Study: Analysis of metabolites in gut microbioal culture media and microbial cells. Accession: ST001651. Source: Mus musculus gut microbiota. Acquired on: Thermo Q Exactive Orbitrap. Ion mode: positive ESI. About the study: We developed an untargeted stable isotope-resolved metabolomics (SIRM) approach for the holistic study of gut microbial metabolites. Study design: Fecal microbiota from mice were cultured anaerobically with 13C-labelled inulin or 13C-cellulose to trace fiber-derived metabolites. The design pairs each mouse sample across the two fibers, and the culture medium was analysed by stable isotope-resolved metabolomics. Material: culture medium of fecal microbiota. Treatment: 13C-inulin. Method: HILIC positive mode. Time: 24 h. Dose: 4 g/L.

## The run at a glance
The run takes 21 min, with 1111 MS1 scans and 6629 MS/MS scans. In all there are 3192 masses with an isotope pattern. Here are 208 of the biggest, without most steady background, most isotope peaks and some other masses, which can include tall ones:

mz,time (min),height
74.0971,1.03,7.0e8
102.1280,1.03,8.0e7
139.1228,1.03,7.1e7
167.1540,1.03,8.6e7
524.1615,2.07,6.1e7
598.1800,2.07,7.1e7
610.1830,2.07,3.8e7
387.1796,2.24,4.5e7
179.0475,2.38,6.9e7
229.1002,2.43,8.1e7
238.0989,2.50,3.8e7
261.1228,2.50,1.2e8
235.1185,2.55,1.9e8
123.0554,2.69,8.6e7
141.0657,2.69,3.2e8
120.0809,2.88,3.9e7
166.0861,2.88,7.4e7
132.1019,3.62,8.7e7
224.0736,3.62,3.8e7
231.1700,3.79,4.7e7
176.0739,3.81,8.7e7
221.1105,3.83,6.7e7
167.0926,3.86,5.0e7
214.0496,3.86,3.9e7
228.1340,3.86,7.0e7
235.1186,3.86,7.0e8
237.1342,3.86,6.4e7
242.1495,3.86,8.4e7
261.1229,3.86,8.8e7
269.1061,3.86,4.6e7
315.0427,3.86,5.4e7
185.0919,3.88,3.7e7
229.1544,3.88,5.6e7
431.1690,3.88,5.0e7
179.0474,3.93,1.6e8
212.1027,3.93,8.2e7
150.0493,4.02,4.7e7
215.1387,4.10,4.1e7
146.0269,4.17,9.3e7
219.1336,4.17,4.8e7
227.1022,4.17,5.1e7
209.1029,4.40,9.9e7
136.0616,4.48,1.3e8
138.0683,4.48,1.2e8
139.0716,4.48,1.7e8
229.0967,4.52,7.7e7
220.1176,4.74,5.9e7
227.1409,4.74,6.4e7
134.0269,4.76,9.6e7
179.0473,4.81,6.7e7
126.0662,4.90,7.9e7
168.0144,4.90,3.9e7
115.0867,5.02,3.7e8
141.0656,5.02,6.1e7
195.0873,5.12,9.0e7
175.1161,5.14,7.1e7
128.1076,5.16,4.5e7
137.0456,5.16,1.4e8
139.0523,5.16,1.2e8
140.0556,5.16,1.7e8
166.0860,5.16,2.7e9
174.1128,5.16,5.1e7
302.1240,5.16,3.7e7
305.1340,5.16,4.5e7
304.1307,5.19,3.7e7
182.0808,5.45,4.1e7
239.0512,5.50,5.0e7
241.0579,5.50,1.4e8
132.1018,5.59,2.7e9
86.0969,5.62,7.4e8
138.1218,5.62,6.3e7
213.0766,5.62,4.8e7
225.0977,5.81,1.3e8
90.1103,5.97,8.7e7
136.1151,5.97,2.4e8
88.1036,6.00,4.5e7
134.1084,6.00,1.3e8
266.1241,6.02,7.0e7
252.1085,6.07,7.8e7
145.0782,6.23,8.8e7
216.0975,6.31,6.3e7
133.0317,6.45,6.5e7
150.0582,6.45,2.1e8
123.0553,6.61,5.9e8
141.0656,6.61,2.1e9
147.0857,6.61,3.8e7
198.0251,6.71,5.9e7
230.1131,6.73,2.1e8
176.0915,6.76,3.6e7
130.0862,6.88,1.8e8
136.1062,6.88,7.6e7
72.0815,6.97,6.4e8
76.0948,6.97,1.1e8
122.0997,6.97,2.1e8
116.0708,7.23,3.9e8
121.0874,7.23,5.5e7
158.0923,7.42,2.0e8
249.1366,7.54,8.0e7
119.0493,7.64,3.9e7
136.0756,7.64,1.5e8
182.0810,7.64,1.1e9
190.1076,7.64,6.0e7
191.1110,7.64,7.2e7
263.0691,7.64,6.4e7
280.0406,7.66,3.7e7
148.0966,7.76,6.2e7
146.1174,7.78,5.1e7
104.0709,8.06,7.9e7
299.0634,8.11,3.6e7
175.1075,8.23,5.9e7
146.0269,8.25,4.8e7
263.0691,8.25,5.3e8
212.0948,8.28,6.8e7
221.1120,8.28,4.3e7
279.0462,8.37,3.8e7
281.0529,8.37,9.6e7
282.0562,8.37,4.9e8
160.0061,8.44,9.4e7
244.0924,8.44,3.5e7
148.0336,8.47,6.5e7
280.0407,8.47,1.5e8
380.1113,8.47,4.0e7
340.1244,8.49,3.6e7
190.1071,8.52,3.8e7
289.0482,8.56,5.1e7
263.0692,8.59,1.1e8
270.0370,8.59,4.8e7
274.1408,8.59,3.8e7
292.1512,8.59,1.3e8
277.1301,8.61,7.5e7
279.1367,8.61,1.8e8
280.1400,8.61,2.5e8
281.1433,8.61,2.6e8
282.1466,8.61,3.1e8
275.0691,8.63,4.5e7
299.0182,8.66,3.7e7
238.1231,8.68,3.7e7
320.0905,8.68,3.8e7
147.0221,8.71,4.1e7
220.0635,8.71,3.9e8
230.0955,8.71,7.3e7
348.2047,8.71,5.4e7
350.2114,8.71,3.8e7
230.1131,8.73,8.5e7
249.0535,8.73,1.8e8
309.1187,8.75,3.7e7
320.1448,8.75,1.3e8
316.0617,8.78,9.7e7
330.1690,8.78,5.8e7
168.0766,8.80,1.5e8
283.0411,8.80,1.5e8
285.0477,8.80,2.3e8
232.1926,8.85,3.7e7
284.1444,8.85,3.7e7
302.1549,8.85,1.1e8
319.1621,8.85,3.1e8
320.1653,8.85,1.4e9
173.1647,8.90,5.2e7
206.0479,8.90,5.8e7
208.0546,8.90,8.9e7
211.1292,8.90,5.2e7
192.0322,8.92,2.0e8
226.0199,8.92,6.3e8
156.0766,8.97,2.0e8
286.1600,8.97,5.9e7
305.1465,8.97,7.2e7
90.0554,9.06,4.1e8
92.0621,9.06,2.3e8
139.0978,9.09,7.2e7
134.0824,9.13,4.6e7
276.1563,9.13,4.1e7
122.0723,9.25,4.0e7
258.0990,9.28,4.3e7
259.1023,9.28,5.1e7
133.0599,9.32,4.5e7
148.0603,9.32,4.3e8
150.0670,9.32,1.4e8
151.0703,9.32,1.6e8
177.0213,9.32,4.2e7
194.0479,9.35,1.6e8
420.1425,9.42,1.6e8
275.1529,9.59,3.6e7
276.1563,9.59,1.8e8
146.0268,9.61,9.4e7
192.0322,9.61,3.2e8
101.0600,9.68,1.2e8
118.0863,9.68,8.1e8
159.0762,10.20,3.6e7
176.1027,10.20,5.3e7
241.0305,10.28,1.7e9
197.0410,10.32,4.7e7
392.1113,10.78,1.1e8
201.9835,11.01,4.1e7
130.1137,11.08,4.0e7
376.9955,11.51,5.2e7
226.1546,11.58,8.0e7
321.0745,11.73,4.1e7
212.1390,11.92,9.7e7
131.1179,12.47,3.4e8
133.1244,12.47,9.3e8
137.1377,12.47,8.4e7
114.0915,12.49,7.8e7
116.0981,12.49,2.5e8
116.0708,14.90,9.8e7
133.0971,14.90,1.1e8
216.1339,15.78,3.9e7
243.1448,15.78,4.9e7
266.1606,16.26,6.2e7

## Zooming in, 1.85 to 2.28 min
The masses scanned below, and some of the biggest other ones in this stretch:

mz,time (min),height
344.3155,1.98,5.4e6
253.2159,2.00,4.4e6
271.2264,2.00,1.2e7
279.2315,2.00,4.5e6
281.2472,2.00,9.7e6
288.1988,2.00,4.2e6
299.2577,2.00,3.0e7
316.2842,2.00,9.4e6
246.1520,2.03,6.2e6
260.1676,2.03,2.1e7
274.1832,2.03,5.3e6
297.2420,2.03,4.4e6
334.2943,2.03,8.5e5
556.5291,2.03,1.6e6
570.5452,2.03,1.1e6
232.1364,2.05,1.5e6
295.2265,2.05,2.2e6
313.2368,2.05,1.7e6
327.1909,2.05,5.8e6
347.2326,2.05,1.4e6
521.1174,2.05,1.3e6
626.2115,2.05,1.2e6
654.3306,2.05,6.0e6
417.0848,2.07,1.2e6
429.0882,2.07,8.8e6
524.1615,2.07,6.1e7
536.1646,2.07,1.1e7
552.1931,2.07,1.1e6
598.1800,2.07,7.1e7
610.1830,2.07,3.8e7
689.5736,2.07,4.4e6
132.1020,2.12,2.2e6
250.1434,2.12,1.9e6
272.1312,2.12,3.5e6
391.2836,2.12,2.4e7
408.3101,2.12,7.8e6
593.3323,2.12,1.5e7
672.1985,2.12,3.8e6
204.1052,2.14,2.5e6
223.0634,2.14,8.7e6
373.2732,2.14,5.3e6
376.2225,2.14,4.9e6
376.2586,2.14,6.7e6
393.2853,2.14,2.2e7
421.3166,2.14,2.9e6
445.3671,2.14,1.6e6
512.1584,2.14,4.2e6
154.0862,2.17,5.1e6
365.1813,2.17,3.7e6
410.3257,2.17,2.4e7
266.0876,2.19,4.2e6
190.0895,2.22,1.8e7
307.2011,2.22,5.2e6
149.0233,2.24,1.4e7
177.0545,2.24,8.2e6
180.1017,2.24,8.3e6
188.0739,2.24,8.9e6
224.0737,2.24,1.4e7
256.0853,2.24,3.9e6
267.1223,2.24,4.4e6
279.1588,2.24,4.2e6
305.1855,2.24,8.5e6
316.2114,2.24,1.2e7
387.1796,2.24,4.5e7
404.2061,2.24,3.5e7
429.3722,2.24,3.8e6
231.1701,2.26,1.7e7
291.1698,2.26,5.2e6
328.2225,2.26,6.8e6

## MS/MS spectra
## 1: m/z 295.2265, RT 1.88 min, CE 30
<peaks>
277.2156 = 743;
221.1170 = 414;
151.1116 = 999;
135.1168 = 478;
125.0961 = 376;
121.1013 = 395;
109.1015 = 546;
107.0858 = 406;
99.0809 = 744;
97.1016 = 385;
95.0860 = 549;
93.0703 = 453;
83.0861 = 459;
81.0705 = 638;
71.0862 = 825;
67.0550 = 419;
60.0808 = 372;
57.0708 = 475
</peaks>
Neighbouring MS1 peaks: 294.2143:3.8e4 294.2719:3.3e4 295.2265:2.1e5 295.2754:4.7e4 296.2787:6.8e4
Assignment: Composition C18H31O3+; not identified further. (p = 1.00).
Peak assignments: 57.0708: C4H9+; 67.0550: C5H7+; 71.0862: C5H11+; 81.0705: C6H9+; 83.0861: C6H11+; 93.0703: C7H9+; 95.0860: C7H11+; 97.1016: C7H13+; 99.0809: C6H11O+; 107.0858: C8H11+; 109.1015: C8H13+; 121.1013: C9H13+; 125.0961: C8H13O+; 135.1168: C10H15+; 151.1116: C10H15O+; 277.2156: C18H29O2+

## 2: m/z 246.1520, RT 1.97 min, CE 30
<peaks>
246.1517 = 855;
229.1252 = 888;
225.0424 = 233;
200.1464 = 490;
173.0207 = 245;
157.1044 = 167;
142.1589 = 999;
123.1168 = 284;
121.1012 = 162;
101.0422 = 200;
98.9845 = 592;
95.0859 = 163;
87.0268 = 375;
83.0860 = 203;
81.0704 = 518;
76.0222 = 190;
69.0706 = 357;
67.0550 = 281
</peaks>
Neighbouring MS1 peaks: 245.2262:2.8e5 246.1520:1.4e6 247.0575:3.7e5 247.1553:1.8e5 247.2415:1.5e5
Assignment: Tentatively 2-octyl-1,3-thiazolidine-4-carboxylic acid, CCCCCCCCC1NC(C(=O)O)CS1 (C12H23NO2S, [M+H]+). (p = 0.68).
Possible structures for C12H23NO2S [M+H]+ (probability): 2-octyl-1,3-thiazolidine-4-carboxylic acid, CCCCCCCCC1NC(C(=O)O)CS1 0.68; not listed 0.32
Peak assignments: 67.0550: C5H7+; 69.0706: C5H9+; 76.0222: C2H6NS+; 81.0704: C6H9+; 83.0860: C6H11+; 87.0268: C4H7S+; 95.0859: C7H11+; 101.0422: C5H9S+; 121.1012: C9H13+; 123.1168: C9H15+; 142.1589: C9H20N+; 157.1044: C9H17S+; 200.1464: C11H22NS+; 229.1252: C12H21O2S+; 246.1517: precursor

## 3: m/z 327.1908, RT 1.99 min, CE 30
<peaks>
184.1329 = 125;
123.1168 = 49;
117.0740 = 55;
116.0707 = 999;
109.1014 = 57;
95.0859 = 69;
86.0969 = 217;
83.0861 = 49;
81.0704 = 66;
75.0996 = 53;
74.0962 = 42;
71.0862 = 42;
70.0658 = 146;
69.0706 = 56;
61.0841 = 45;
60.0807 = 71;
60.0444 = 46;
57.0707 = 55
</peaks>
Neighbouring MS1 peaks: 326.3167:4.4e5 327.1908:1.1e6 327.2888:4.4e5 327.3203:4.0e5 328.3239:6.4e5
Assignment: Likely formula C16H26N2O5 ([M+H]+, ion C16H27N2O5+). (p = 0.91).
Peak assignments: 57.0707: C4H9+; 60.0444: C2H6NO+; 60.0807: C3H10N+; 69.0706: C5H9+; 70.0658: C4H8N+; 71.0862: C5H11+; 74.0962: C4H12N+; 81.0704: C6H9+; 83.0861: C6H11+; 86.0969: C5H12N+; 95.0859: C7H11+; 109.1014: C8H13+; 116.0707: C5H10NO2+; 123.1168: C9H15+; 184.1329: C10H18NO2+

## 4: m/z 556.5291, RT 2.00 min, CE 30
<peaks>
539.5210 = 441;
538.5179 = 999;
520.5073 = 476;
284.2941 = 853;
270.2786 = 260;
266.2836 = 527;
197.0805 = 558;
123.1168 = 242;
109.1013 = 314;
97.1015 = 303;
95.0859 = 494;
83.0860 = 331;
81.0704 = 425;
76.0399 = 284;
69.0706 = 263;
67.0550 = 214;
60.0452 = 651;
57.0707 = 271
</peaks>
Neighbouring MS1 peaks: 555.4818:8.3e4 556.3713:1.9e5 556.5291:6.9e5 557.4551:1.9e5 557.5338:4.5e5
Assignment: Likely formula C34H69NO4 ([M+H]+, ion C34H70NO4+). (p = 0.95). Likely class: Sphingolipids.
Peak assignments: 57.0707: C4H9+; 60.0452: C2H6NO+; 67.0550: C5H7+; 69.0706: C5H9+; 76.0399: C2H6NO2+; 81.0704: C6H9+; 83.0860: C6H11+; 95.0859: C7H11+; 97.1015: C7H13+; 109.1013: C8H13+; 123.1168: C9H15+; 266.2836: C18H36N+; 270.2786: C17H36NO+; 284.2941: C18H38NO+; 520.5073: C34H66NO2+; 538.5179: C34H68NO3+

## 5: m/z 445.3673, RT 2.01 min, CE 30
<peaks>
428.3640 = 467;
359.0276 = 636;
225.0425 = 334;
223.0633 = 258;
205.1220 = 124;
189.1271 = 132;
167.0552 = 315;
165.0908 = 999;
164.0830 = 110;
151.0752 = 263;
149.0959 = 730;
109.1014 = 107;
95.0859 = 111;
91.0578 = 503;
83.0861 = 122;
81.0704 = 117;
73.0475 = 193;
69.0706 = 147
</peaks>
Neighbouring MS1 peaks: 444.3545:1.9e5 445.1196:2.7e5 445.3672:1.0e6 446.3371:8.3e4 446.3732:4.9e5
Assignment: Tentative composition C29H49O3+. (p = 0.75).
Peak assignments: 69.0706: C5H9+; 81.0704: C6H9+; 83.0861: C6H11+; 95.0859: C7H11+; 109.1014: C8H13+; 149.0959: C10H13O+; 151.0752: C9H11O2+; 164.0830: C10H12O2+•; 165.0908: C10H13O2+; 189.1271: C13H17O+; 205.1220: C13H17O2+; 428.3640: C29H48O2+•

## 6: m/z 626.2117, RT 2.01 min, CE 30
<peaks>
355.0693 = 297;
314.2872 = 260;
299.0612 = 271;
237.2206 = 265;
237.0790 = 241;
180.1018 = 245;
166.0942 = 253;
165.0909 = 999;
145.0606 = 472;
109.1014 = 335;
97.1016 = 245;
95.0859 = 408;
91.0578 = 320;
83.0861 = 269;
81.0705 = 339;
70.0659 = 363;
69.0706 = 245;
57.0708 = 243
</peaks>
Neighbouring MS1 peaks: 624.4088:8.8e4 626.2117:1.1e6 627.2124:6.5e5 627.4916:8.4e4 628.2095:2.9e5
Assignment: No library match. Formula: undetermined. Fragments with one fitting formula: 145.0606 C5H9N2O3+, 109.1014 C8H13+, 97.1016 C7H13+, 95.0859 C7H11+, 83.0861 C6H11+, 81.0705 C6H9+.

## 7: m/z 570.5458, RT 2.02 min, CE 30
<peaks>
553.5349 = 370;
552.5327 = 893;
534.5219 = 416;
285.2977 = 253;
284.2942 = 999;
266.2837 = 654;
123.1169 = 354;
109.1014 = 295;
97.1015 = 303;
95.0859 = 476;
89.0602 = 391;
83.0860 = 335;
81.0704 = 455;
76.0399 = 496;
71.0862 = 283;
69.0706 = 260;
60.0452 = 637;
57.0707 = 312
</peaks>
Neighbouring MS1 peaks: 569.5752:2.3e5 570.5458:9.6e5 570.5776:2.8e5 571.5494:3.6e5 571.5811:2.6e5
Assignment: Likely formula C35H71NO4 ([M+H]+, ion C35H72NO4+). (p = 0.94).
Peak assignments: 57.0707: C4H9+; 60.0452: C2H6NO+; 69.0706: C5H9+; 71.0862: C5H11+; 76.0399: C2H6NO2+; 81.0704: C6H9+; 83.0860: C6H11+; 95.0859: C7H11+; 97.1015: C7H13+; 109.1014: C8H13+; 123.1169: C9H15+; 266.2837: C18H36N+; 284.2942: C18H38NO+

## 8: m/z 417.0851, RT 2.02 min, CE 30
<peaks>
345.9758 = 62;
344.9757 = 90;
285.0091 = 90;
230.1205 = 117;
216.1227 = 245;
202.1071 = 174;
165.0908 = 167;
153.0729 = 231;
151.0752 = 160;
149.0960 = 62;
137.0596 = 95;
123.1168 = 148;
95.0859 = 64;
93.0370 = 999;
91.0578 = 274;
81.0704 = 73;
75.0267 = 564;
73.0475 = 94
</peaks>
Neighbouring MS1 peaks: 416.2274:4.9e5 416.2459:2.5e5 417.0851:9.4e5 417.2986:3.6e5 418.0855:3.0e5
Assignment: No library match. Formula: undetermined. Fragments with one fitting formula: 149.0960 C10H13O+, 123.1168 C9H15+, 95.0859 C7H11+, 81.0704 C6H9+.

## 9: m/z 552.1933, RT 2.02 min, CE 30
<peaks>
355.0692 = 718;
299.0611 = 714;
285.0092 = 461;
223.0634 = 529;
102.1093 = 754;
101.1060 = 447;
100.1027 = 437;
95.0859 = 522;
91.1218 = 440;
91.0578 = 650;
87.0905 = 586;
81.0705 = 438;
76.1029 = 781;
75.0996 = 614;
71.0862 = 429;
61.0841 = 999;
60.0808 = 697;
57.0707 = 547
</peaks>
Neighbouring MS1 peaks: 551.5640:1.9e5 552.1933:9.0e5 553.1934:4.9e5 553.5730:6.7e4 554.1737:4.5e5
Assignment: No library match. Formula: undetermined. Fragments with one fitting formula: 95.0859 C7H11+, 81.0705 C6H9+, 71.0862 C5H11+, 60.0808 C3H10N+.

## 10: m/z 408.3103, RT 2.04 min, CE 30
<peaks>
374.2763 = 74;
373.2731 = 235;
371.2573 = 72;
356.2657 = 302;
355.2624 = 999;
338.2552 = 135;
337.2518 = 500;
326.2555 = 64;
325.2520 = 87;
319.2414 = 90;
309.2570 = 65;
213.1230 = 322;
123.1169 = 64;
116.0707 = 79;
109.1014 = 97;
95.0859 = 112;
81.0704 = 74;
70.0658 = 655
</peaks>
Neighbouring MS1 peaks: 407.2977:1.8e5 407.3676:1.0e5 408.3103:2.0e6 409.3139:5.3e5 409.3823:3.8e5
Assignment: Composition C24H42NO4+; not identified further. (p = 1.00).
Peak assignments: 81.0704: C6H9+; 95.0859: C7H11+; 109.1014: C8H13+; 123.1169: C9H15+; 309.2570: C23H33+; 319.2414: C24H31+; 325.2520: C23H33O+; 337.2518: C24H33O+; 355.2624: C24H35O2+; 373.2731: C24H37O3+

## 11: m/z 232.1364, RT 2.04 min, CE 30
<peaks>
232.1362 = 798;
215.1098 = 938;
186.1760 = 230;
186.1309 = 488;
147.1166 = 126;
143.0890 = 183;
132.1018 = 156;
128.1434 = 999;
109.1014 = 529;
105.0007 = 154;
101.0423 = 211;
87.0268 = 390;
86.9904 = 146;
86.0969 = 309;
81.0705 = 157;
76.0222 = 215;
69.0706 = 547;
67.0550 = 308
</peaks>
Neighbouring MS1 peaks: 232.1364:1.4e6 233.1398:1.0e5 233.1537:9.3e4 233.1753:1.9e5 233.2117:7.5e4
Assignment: Likely formula C11H21NO2S ([M+H]+, ion C11H22NO2S+). (p = 0.94).
Possible structures for C11H21NO2S [M+H]+ (probability): 2-heptyl-1,3-thiazolidine-4-carboxylic acid, CCCCCCCC1NC(C(=O)O)CS1 0.48; not listed 0.52
Peak assignments: 67.0550: C5H7+; 69.0706: C5H9+; 76.0222: C2H6NS+; 81.0705: C6H9+; 86.0969: C5H12N+; 86.9904: C3H3OS+; 87.0268: C4H7S+; 101.0423: C5H9S+; 105.0007: C3H5O2S+; 109.1014: C8H13+; 128.1434: C8H18N+; 132.1018: C6H14NO2+; 143.0890: C8H15S+; 147.1166: C11H15+; 186.1309: C10H20NS+; 215.1098: C11H19O2S+; 232.1362: precursor

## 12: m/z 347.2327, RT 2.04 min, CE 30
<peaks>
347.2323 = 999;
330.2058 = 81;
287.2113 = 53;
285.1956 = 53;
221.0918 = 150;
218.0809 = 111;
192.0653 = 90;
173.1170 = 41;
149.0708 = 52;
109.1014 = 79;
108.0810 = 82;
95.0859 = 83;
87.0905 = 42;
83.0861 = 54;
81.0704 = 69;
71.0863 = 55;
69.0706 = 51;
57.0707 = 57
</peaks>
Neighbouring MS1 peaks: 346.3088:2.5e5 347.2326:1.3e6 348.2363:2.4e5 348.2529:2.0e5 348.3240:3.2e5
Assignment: Tentative composition C20H31N2O3+. (p = 0.63).
Peak assignments: 57.0707: C4H9+; 69.0706: C5H9+; 71.0863: C5H11+; 81.0704: C6H9+; 83.0861: C6H11+; 95.0859: C7H11+; 108.0810: C7H10N+; 109.1014: C8H13+; 149.0708: C8H9N2O+; 173.1170: C9H17O3+; 192.0653: C10H10NO3+; 218.0809: C12H12NO3+; 221.0918: C11H13N2O3+; 285.1956: C18H25N2O+; 287.2113: C18H27N2O+; 330.2058: C20H28NO3+; 347.2323: precursor

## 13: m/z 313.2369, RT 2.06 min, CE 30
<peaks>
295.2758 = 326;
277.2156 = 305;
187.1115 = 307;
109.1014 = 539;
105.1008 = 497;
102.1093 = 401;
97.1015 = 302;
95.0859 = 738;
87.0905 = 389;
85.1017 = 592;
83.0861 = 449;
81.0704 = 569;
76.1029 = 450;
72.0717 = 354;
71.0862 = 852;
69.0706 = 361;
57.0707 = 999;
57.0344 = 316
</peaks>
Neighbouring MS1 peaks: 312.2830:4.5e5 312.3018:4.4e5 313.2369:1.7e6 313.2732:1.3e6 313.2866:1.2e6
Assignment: Composition C18H33O4+; not identified further. (p = 0.93).
Peak assignments: 57.0344: C3H5O+; 57.0707: C4H9+; 69.0706: C5H9+; 71.0862: C5H11+; 81.0704: C6H9+; 83.0861: C6H11+; 85.1017: C6H13+; 95.0859: C7H11+; 97.1015: C7H13+; 109.1014: C8H13+; 277.2156: C18H29O2+

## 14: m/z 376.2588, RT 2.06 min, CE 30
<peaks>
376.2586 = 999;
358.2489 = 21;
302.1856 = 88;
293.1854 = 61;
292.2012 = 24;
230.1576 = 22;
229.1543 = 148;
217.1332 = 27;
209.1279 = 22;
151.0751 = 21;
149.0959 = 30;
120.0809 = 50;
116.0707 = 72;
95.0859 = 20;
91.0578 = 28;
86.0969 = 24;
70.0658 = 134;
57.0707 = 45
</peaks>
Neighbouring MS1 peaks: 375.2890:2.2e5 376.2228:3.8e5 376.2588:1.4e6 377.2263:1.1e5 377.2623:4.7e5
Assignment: Tentative composition C21H34N3O3+. (p = 0.50).
Peak assignments: 57.0707: C4H9+; 70.0658: C4H8N+; 86.0969: C5H12N+; 95.0859: C7H11+; 116.0707: C5H10NO2+; 120.0809: C8H10N+; 149.0959: C10H13O+; 151.0751: C9H11O2+; 209.1279: C11H17N2O2+; 217.1332: C13H17N2O+; 229.1543: C11H21N2O3+; 292.2012: C16H26N3O2+; 293.1854: C16H25N2O3+; 302.1856: C17H24N3O2+; 358.2489: C21H32N3O2+; 376.2586: precursor

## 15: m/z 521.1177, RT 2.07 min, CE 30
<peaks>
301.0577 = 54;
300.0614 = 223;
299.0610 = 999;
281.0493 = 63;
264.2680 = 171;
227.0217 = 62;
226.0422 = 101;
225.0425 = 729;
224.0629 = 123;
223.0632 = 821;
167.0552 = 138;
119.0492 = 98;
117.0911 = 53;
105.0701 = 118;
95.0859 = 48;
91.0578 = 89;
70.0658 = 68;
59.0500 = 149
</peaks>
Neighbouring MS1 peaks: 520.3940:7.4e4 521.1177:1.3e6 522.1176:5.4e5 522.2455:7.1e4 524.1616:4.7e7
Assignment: Reads as siloxane background ion. (p = 0.95)

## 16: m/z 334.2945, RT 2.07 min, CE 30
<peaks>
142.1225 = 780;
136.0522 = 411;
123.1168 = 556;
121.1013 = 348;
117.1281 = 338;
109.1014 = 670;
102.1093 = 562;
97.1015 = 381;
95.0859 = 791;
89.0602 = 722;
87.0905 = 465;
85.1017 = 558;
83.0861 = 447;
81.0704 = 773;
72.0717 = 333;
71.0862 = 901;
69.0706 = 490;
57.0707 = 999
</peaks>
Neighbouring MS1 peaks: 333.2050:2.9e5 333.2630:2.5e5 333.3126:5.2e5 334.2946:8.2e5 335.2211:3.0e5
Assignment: Tentative composition C18H40NO4+. (p = 0.81).
Peak assignments: 57.0707: C4H9+; 69.0706: C5H9+; 71.0862: C5H11+; 81.0704: C6H9+; 83.0861: C6H11+; 85.1017: C6H13+; 95.0859: C7H11+; 97.1015: C7H13+; 109.1014: C8H13+; 117.1281: C7H17O+; 121.1013: C9H13+; 123.1168: C9H15+; 142.1225: C8H16NO+

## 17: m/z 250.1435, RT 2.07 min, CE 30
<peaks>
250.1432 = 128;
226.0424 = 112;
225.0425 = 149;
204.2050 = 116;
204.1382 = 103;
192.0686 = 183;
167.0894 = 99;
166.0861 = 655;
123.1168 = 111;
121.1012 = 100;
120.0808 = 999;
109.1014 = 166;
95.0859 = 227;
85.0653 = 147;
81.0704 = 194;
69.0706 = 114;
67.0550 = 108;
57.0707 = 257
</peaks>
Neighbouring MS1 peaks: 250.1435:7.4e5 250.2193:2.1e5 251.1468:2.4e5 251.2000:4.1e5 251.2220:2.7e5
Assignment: Level 3: C14H19NO3 | [M+H]+ | 2-pentanamido-3-phenylpropanoic acid or isomer | CCCCC(=O)NC(Cc1ccccc1)C(=O)O.
Peak assignments: 57.0707: C4H9+; 67.0550: C5H7+; 81.0704: C6H9+; 85.0653: C5H9O+; 95.0859: C7H11+; 109.1014: C8H13+; 120.0808: C8H10N+; 121.1012: C9H13+; 166.0861: C9H12NO2+; 204.1382: C13H18NO+; 250.1432: precursor

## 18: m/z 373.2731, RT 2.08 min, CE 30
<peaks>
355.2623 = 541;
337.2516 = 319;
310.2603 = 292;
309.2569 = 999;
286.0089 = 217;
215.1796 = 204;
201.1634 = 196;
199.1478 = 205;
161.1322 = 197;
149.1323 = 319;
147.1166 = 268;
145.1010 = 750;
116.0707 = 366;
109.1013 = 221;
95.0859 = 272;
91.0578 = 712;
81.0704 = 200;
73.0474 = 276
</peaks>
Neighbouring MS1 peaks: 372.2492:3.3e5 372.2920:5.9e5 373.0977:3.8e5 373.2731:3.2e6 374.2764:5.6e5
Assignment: Comes out with scan 10, and the two masses fit one molecule, C24H38O4, as [M+NH4]+ there and [M+H-H2O]+ here. Going by this scan only: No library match. Formula: undetermined. Precursor loses H2O to 355.2623, 2 H2O to 337.2516, CH2O2 + H2O to 309.2569. Fragments with one fitting formula: 161.1322 C12H17+, 149.1323 C11H17+, 147.1166 C11H15+, 145.1010 C11H13+, 116.0707 C5H10NO2+, 109.1013 C8H13+, 95.0859 C7H11+, 81.0704 C6H9+.

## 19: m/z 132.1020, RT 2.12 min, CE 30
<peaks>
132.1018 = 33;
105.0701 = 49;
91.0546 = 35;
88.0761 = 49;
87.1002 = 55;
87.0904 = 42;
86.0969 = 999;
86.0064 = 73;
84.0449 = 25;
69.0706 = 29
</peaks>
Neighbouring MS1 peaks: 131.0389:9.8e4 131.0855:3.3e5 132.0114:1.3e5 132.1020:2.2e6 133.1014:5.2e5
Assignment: Likely formula C6H13NO2 ([M+H]+, ion C6H14NO2+). (p = 0.93). Likely class: Carboxylic acids and derivatives.
Possible structures for C6H13NO2 [M+H]+ (probability): Leucine, CC(C)CC(N)C(=O)O 0.15; Isoleucine, CCC(C)C(N)C(=O)O 0.05; not listed 0.80
Peak assignments: 86.0969: C5H12N+; 88.0761: C4H10NO+; 132.1018: precursor

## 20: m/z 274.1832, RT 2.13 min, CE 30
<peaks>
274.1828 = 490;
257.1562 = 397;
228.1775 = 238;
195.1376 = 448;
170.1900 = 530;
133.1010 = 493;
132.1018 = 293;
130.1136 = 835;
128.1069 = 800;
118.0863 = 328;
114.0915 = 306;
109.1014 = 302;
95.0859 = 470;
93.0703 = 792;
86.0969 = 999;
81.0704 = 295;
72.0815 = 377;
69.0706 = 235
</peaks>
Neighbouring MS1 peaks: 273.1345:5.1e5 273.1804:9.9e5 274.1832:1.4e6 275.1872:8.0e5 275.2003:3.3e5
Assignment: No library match. Formula: undetermined. Precursor loses NH3 to 257.1562, CH2O2 to 228.1775. Fragments with one fitting formula: 170.1900 C11H24N+, 132.1018 C6H14NO2+, 128.1069 C7H14NO+, 118.0863 C5H12NO2+, 114.0915 C6H12NO+, 109.1014 C8H13+, 95.0859 C7H11+, 86.0969 C5H12N+, 81.0704 C6H9+, 72.0815 C4H10N+, 69.0706 C5H9+.

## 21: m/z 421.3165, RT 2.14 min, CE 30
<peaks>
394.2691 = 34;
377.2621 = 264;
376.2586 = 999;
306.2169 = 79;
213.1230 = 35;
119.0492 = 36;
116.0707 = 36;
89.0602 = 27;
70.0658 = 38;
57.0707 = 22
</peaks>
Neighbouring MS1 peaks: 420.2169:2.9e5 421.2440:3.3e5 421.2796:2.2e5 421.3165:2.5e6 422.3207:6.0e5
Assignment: Tentative composition C23H41N4O3+. (p = 0.51).
Peak assignments: 306.2169: C17H28N3O2+; 376.2586: C21H34N3O3+

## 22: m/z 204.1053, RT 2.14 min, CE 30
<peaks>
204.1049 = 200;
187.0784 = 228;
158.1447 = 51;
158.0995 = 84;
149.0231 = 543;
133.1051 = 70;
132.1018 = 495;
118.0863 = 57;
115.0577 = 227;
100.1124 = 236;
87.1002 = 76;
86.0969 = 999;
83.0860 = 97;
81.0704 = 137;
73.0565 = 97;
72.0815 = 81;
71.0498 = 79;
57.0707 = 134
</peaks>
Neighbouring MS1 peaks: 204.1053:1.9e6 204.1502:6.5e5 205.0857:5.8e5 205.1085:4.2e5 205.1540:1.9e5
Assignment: Likely formula C9H17NO2S ([M+H]+, ion C9H18NO2S+). (p = 0.96). Likely class: Carboxylic acids and derivatives.
Peak assignments: 57.0707: C4H9+; 71.0498: C4H7O+; 72.0815: C4H10N+; 81.0704: C6H9+; 83.0860: C6H11+; 86.0969: C5H12N+; 100.1124: C6H14N+; 115.0577: C6H11S+; 118.0863: C5H12NO2+; 132.1018: C6H14NO2+; 158.0995: C8H16NS+; 187.0784: C9H15O2S+; 204.1049: precursor

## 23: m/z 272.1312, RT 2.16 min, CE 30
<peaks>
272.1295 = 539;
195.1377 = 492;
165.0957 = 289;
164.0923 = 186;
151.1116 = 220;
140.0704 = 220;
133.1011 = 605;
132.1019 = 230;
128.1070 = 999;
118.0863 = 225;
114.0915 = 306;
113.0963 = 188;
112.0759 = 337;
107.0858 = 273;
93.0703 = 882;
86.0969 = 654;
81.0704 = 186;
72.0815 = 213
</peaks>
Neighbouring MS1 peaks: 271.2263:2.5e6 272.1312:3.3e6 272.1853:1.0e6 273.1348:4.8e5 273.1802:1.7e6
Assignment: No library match. Tentative formulas, best first: C13H22NO3S+, score 0.77. Top candidate: [M+H]+ of C13H21NO3S. Under C13H22NO3S+: fragment formulas: 195.1377 C12H19O2+, 151.1116 C10H15O+, 140.0704 C7H10NO2+, 133.1011 C10H13+, 132.1019 C6H14NO2+, 128.1070 C7H14NO+, 118.0863 C5H12NO2+, 114.0915 C6H12NO+, 113.0963 C7H13O+, 112.0759 C6H10NO+, 107.0858 C8H11+, 93.0703 C7H9+, 86.0969 C5H12N+, 81.0704 C6H9+, 72.0815 C4H10N+.

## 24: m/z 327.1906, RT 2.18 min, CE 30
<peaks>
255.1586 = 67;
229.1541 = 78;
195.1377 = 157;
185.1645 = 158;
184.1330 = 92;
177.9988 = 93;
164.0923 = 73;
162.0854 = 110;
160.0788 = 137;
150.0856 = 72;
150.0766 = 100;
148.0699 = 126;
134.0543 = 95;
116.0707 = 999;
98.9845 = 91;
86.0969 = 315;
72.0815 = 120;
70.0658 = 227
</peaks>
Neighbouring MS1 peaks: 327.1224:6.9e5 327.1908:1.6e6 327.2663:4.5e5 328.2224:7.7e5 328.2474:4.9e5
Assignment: Likely formula C16H26N2O5 ([M+H]+, ion C16H27N2O5+). This scan alone may not settle the call. (p = 0.93) The spectrum may be mixed.
Peak assignments: 70.0658: C4H8N+; 72.0815: C4H10N+; 86.0969: C5H12N+; 116.0707: C5H10NO2+; 150.0766: C5H12NO4+; 164.0923: C6H14NO4+; 184.1330: C10H18NO2+; 185.1645: C10H21N2O+; 195.1377: C12H19O2+; 229.1541: C11H21N2O3+; 255.1586: C14H23O4+

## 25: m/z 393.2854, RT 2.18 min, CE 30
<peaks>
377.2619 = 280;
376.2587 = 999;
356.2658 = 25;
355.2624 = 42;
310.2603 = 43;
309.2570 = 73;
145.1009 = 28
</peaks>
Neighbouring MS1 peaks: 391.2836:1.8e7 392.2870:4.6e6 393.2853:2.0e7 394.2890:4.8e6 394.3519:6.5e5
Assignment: Tentatively CC(C)(C)C(=O)Nc1cc(NC(=O)C(C)(C)C)cc(NC(=O)C(C)(C)C)c1 (C21H33N3O3, [M+NH4]+). (p = 0.61). Likely class: Benzene and substituted derivatives. This scan alone may not settle the call.
Possible structures for C21H33N3O3 [M+NH4]+ (probability): CC(C)(C)C(=O)Nc1cc(NC(=O)C(C)(C)C)cc(NC(=O)C(C)(C)C)c1 0.61; N-[3,5-bis(2-methylbutanoylamino)phenyl]-2-methylbutanamide, CCC(C)C(=O)Nc1cc(NC(=O)C(C)CC)cc(NC(=O)C(C)CC)c1 0.04; not listed 0.35
Peak assignments: 376.2587: C21H34N3O3+

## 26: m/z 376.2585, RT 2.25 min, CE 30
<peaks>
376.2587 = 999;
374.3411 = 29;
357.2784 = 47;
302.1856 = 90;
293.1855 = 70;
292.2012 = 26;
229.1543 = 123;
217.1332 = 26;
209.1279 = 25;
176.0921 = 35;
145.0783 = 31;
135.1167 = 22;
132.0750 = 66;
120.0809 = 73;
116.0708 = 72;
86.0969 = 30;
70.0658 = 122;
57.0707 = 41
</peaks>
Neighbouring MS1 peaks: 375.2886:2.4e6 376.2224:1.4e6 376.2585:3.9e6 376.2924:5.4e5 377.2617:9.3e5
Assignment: Comes out with scan 25, and the two masses fit one molecule, C21H33N3O3, as [M+NH4]+ there and [M+H]+ here. That would make the ion C21H34N3O3+.
Possible structures for C21H33N3O3 [M+H]+ (probability): CC(C)(C)C(=O)Nc1cc(NC(=O)C(C)(C)C)cc(NC(=O)C(C)(C)C)c1 0.26; not listed 0.74
Peak assignments: 57.0707: C4H9+; 70.0658: C4H8N+; 86.0969: C5H12N+; 116.0708: C5H10NO2+; 120.0809: C8H10N+; 135.1167: C10H15+; 209.1279: C11H17N2O2+; 217.1332: C13H17N2O+; 229.1543: C11H21N2O3+; 292.2012: C16H26N3O2+; 293.1855: C16H25N2O3+; 302.1856: C17H24N3O2+; 376.2587: precursor

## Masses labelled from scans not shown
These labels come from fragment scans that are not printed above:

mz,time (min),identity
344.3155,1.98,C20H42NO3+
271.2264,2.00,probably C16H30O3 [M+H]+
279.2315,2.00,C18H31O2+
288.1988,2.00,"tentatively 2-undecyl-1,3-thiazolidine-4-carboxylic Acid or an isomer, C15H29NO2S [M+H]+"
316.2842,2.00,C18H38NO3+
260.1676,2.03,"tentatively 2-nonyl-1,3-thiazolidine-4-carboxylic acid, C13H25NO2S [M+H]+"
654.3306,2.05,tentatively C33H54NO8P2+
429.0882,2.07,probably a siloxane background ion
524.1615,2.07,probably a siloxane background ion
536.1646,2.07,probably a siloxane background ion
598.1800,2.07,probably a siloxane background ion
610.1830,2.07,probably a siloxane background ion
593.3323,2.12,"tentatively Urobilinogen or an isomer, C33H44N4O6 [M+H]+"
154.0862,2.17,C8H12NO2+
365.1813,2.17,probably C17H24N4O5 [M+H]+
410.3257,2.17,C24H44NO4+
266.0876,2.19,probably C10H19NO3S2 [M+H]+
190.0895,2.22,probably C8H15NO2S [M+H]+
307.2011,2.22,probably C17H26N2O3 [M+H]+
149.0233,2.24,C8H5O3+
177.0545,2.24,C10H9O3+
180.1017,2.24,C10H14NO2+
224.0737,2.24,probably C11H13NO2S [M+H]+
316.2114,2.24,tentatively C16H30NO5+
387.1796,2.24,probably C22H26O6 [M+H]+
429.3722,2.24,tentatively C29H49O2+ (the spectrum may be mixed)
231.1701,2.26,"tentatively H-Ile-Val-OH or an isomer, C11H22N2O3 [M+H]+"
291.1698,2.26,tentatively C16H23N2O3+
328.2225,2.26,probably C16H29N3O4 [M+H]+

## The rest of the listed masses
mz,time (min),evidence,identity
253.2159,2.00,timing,probably [M+H-H2O]+ of the molecule that gives 271.2264 (C16H30O3)
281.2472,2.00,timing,probably [M+H-2H2O]+ of the molecule that gives 334.2943 (tentatively C18H36O4)
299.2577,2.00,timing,probably [M+H-H2O]+ of the molecule that gives 334.2943 (tentatively C18H36O4)
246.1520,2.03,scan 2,"tentatively 2-octyl-1,3-thiazolidine-4-carboxylic acid, C12H23NO2S [M+H]+"
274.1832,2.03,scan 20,unassigned
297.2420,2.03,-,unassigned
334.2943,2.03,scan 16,"tentatively C18H40NO4+, which with 299.2577 and 281.2472 fits [M+NH4]+ of C18H36O4"
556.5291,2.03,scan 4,probably C34H69NO4 [M+H]+
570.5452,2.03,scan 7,probably C35H71NO4 [M+H]+
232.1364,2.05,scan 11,probably C11H21NO2S [M+H]+
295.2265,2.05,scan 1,C18H31O3+
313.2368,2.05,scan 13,C18H33O4+
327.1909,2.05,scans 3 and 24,probably C16H26N2O5 [M+H]+
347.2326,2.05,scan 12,tentatively C20H31N2O3+
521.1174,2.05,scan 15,probably a siloxane background ion
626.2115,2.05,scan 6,unassigned
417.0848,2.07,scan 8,unassigned
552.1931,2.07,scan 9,unassigned
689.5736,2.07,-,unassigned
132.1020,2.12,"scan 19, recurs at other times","probably C6H13NO2 [M+H]+ (perhaps background, or a peak's tail)"
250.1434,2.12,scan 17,"tentatively 2-pentanamido-3-phenylpropanoic acid or an isomer, C14H19NO3 [M+H]+"
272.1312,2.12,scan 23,unassigned
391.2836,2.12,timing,probably [M+H]+ of the molecule that gives 408.3101 (C24H38O4)
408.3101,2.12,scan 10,"C24H42NO4+, which with 391.2836 and 373.2732 fits [M+NH4]+ of C24H38O4"
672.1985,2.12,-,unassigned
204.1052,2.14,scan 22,probably C9H17NO2S [M+H]+
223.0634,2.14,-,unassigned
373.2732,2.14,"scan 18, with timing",probably [M+H-H2O]+ of the molecule that gives 408.3101 (C24H38O4)
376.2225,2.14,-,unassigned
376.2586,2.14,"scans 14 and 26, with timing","probably [M+H]+ of the molecule that gives 393.2853 (C21H33N3O3), usually a lab contaminant"
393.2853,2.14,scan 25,"tentatively CC(C)(C)C(=O)Nc1cc(NC(=O)C(C)(C)C)cc(NC(=O)C(C)(C)C)c1, C21H33N3O3 [M+NH4]+, usually a lab contaminant"
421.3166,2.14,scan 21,tentatively C23H41N4O3+
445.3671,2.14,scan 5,tentatively C29H49O3+
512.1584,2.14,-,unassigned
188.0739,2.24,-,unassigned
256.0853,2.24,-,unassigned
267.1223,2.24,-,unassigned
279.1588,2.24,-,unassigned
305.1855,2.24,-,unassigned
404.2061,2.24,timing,probably [M+NH4]+ of the molecule that gives 387.1796 (C22H26O6)

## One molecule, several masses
- At 2.00 min, 2 masses probably come from one molecule, C16H30O3: 271.2264 [M+H]+ and 253.2159 [M+H-H2O]+.
- At 2.03 min, 3 masses probably come from one molecule, C18H36O4: 334.2943 [M+NH4]+, 299.2577 [M+H-H2O]+ and 281.2472 [M+H-2H2O]+.
- At 2.12 min, 3 masses probably come from one molecule, C24H38O4: 408.3101 [M+NH4]+, 391.2836 [M+H]+ and 373.2732 [M+H-H2O]+.
- At 2.14 min, 2 masses probably come from one molecule, tentatively CC(C)(C)C(=O)Nc1cc(NC(=O)C(C)(C)C)cc(NC(=O)C(C)(C)C)c1 (C21H33N3O3), usually a lab contaminant: 393.2853 [M+NH4]+ and 376.2586 [M+H]+.
- At 2.24 min, 2 masses probably come from one molecule, C22H26O6: 387.1796 [M+H]+ and 404.2061 [M+NH4]+.